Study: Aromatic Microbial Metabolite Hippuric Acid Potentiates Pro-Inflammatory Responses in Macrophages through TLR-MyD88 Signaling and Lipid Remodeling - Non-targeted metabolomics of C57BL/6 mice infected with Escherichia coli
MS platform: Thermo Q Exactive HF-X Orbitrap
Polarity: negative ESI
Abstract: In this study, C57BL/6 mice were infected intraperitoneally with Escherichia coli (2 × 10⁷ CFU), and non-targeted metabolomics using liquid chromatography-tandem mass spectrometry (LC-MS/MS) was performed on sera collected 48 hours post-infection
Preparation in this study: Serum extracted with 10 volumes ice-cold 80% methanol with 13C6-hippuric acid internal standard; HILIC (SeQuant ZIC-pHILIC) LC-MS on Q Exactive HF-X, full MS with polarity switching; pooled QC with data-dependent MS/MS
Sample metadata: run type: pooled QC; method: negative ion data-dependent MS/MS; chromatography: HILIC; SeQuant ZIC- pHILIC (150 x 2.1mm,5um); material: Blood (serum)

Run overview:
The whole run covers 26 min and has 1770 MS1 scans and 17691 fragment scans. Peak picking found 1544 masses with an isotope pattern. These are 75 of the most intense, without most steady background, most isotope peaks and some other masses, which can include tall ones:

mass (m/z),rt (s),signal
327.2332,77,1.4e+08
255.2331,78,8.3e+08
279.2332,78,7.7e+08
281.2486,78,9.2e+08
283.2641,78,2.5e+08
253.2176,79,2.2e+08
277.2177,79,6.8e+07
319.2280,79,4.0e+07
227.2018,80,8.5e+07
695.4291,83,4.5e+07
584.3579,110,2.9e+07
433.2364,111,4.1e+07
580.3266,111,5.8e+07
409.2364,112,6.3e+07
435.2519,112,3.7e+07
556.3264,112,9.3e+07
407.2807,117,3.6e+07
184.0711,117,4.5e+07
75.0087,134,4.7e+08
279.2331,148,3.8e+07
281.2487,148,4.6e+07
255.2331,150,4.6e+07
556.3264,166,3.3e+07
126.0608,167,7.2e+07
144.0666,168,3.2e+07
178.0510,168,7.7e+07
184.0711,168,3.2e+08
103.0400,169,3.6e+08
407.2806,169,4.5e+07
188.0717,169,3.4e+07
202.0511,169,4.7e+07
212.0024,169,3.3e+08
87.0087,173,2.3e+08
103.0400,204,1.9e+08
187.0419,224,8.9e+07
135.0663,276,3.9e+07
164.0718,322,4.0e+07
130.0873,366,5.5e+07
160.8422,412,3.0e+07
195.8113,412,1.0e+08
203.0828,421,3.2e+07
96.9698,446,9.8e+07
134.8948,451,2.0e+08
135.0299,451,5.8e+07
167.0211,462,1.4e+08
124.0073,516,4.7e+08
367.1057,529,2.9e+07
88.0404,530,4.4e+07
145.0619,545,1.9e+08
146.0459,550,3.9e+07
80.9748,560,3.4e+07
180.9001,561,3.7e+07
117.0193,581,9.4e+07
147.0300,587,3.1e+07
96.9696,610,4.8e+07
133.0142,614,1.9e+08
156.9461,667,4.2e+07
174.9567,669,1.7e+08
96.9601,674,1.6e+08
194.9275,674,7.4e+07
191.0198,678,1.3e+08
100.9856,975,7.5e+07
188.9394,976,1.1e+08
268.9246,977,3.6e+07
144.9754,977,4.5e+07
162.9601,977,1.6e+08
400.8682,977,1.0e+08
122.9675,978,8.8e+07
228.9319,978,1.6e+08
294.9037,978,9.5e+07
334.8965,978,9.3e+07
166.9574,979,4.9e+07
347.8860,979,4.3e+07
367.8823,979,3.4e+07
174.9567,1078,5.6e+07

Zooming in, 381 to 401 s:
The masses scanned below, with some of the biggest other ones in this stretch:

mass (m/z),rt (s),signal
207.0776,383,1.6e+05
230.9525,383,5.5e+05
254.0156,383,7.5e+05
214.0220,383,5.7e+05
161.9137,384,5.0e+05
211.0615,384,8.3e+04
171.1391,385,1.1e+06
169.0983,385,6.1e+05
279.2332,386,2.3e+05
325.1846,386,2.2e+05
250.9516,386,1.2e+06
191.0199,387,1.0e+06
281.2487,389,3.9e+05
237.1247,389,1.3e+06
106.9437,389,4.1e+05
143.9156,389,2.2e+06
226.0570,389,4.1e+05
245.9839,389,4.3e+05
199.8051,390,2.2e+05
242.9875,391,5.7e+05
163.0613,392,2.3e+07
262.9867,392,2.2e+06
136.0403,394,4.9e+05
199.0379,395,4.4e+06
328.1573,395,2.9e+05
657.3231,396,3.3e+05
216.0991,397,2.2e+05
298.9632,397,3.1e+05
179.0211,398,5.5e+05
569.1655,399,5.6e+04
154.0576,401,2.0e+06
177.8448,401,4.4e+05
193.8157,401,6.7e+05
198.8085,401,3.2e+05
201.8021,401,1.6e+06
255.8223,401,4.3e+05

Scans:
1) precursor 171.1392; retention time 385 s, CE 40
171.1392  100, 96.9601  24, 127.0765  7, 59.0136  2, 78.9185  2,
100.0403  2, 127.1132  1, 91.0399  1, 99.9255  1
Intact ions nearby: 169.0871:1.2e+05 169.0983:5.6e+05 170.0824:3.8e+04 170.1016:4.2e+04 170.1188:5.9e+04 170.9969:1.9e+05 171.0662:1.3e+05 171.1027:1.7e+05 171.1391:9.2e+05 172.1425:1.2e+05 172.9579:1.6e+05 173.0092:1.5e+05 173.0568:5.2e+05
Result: Likely formula C10H20O2 ([M-H]-, ion C10H19O2-).

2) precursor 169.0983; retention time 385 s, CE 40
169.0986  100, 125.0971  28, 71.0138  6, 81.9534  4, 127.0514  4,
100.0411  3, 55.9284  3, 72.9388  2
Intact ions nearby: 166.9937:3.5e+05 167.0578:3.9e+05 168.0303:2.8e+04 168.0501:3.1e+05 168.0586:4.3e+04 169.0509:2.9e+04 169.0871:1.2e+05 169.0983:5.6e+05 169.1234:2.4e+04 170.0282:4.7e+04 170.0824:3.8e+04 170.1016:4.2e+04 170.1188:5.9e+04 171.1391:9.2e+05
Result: Composition C8H13N2O2-; not identified further.

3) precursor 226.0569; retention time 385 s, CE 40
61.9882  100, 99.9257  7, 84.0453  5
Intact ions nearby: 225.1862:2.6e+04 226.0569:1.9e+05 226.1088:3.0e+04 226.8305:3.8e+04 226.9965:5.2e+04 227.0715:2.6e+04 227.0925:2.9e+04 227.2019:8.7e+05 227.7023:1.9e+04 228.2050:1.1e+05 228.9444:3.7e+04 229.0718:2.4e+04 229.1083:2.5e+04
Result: Composition C6H12NO8-; not identified further. Estimated probability 0.93.
Annotated peaks:
- 84.0453 C4H6NO- loss of C2H6O7

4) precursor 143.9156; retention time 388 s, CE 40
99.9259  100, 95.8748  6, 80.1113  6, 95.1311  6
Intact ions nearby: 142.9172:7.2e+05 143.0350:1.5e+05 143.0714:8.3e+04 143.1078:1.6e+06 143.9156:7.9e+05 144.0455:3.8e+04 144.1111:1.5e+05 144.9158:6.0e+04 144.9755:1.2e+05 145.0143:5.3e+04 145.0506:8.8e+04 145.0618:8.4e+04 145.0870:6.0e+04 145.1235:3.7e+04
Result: Likely inorganic or metal-containing ion. Estimated probability 0.65.

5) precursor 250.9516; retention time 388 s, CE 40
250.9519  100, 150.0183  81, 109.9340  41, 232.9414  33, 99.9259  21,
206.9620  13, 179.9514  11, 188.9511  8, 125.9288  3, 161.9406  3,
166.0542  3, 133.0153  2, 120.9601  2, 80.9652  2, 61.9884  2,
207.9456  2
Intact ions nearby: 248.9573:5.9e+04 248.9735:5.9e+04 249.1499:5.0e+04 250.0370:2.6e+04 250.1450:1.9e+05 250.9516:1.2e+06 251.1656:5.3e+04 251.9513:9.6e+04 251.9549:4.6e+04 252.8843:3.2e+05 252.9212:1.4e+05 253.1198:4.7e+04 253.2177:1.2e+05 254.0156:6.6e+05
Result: Likely inorganic or metal-containing ion. Estimated probability 0.80.

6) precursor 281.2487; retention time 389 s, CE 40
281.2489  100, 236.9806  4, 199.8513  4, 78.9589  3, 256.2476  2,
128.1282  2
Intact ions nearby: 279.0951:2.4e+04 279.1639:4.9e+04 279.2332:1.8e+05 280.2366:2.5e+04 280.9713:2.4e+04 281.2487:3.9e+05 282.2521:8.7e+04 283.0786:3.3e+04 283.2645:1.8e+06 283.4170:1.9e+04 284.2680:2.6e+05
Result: Ion formula probably C18H33O2-.

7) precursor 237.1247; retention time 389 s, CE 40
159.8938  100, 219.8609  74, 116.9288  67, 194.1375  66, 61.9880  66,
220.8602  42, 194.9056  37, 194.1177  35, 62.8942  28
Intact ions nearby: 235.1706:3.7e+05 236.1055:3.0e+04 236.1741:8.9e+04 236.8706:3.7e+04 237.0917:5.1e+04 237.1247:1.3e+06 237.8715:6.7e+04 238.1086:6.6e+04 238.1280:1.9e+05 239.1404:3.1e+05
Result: Composition C12H17N2O3-; not identified further. Some main peaks are unassigned, so the spectrum may be mixed.

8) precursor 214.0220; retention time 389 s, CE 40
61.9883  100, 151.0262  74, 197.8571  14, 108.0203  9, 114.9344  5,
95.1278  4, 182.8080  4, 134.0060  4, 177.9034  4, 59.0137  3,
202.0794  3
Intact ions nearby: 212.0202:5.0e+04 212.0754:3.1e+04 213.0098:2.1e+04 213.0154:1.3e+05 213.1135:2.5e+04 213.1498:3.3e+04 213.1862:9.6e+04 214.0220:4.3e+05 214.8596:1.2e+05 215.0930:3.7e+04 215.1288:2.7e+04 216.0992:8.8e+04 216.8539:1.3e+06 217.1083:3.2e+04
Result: Ion formula probably C5H4N5O5-. Estimated probability 0.78.
Annotated peaks:
- 108.0203 C4H2N3O- loss of CH2N2O4

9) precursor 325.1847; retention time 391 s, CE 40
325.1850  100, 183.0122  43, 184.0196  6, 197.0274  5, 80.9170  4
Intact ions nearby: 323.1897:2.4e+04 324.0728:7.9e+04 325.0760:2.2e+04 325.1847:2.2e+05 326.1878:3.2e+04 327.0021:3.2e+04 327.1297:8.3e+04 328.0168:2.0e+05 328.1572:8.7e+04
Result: Tentatively Dodecylbenzenesulfonic acid, CCCCCCCCCCCCc1ccc(S(=O)(=O)O)cc1 or a related isomer (C18H30O3S, [M-H]-). Estimated probability 0.60. Class: Benzene and substituted derivatives.
Annotated peaks:
- 325.1850 C18H29O3S- (precursor)
- 197.0274 C9H9O3S- loss of C9H20
- 184.0196 C8H8O3S-•
- 183.0122 C8H7O3S- loss of C10H22

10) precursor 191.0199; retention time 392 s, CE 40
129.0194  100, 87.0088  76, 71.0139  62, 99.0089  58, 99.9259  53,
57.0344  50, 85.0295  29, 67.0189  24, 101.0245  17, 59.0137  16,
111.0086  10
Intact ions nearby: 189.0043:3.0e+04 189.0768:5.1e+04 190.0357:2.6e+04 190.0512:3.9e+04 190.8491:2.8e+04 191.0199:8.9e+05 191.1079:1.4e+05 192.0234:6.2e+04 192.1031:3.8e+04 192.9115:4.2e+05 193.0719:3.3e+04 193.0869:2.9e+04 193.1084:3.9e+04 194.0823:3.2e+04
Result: Tentatively Citric acid, O=C(O)CC(O)(CC(=O)O)C(=O)O (C6H8O7, [M-H]-). Estimated probability 0.65.
Possible structures for C6H8O7 [M-H]- (probability):
- Citric acid, O=C(O)CC(O)(CC(=O)O)C(=O)O 65%
- Glucaro-1,4-lactone, O=C1OC(C(O)C(=O)O)C(O)C1O 5%
- not listed 30%
Annotated peaks:
- 129.0194 C5H5O4- loss of CH2O3
- 111.0086 C5H3O3- loss of CH4O4
- 101.0245 C4H5O3- loss of C2H2O4
- 99.0089 C4H3O3- loss of C2H4O4
- 87.0088 C3H3O3- loss of C3H4O4
- 85.0295 C4H5O2- loss of C2H2O5
- 71.0139 C3H3O2- loss of C3H4O5
- 67.0189 C4H3O- loss of C2H4O6
- 59.0137 C2H3O2- loss of C4H4O5
- 57.0344 C3H5O- loss of C3H2O6

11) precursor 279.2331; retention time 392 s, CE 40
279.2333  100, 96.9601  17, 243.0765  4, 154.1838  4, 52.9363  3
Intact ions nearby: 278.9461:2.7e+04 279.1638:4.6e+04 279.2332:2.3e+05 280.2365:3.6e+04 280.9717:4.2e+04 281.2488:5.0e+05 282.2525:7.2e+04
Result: Ion formula probably C18H31O2-.

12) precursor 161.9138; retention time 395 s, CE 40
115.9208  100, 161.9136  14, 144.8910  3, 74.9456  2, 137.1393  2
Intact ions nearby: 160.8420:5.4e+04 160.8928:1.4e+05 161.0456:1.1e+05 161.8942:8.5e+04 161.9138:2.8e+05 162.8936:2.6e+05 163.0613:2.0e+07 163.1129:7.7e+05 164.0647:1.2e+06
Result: Likely inorganic or metal-containing ion. Estimated probability 0.65.

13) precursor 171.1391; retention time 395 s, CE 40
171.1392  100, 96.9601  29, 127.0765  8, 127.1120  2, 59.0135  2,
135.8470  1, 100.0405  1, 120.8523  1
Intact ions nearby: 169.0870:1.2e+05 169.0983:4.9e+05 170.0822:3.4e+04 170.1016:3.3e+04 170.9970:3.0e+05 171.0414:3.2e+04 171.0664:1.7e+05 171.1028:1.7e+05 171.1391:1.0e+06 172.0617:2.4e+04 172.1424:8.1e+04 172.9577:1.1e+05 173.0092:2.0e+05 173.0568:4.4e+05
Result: Composition C10H19O2-; not identified further. A better scan would help confirm this.

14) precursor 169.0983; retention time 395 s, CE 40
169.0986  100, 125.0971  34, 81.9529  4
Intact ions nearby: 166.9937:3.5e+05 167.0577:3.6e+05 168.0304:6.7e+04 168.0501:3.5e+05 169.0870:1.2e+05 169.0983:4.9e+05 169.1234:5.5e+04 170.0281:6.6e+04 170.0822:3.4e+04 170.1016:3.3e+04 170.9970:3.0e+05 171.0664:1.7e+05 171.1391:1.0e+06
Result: Ion formula probably C8H13N2O2-.

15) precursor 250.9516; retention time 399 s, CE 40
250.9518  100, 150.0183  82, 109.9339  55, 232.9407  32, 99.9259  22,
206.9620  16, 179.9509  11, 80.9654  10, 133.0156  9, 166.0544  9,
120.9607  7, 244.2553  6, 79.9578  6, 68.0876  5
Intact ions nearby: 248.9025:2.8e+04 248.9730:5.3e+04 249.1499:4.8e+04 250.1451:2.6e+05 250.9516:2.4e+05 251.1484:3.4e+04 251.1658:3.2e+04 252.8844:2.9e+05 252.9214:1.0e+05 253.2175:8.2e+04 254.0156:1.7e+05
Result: Likely inorganic or metal-containing ion. Estimated probability 0.80.

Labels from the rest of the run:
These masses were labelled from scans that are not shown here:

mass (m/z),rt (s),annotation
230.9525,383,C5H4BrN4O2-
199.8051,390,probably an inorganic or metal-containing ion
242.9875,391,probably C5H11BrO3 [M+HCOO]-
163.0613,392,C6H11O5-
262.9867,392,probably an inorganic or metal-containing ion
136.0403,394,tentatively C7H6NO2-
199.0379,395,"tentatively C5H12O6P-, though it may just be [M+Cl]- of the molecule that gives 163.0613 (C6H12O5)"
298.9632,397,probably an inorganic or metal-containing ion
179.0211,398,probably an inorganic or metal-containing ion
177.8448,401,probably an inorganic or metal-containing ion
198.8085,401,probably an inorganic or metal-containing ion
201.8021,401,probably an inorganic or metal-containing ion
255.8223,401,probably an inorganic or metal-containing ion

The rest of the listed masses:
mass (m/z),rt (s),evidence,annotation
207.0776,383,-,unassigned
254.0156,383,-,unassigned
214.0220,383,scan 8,tentatively C5H4N5O5-
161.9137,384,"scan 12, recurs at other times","probably an inorganic or metal-containing ion (perhaps background, or a peak's tail)"
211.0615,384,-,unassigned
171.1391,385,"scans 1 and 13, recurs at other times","probably C10H20O2 [M-H]- (perhaps background, or a peak's tail)"
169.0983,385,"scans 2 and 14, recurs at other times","probably C8H13N2O2- (perhaps background, or a peak's tail)"
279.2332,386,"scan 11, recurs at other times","tentatively C18H31O2- (perhaps background, or a peak's tail)"
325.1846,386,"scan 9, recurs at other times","tentatively Dodecylbenzenesulfonic acid or an isomer, C18H30O3S [M-H]-, usually a lab contaminant (perhaps background, or a peak's tail)"
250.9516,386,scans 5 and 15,probably an inorganic or metal-containing ion
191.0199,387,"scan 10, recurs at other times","tentatively Citric acid, C6H8O7 [M-H]- (perhaps background, or a peak's tail)"
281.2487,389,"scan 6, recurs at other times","tentatively C18H33O2- (perhaps background, or a peak's tail)"
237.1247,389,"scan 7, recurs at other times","probably C12H17N2O3- (the spectrum may be mixed) (perhaps background, or a peak's tail)"
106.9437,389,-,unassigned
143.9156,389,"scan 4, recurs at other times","probably an inorganic or metal-containing ion (perhaps background, or a peak's tail)"
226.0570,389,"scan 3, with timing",probably [M+NO3]- of the molecule that gives 163.0613 (C6H12O5)
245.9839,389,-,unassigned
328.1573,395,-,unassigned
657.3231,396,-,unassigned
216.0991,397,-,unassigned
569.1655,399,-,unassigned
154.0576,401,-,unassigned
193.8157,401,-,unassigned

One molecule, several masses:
- At 392 s, 2 masses probably come from one molecule, C6H12O5: 163.0613 [M-H]- and 226.0570 [M+NO3]-.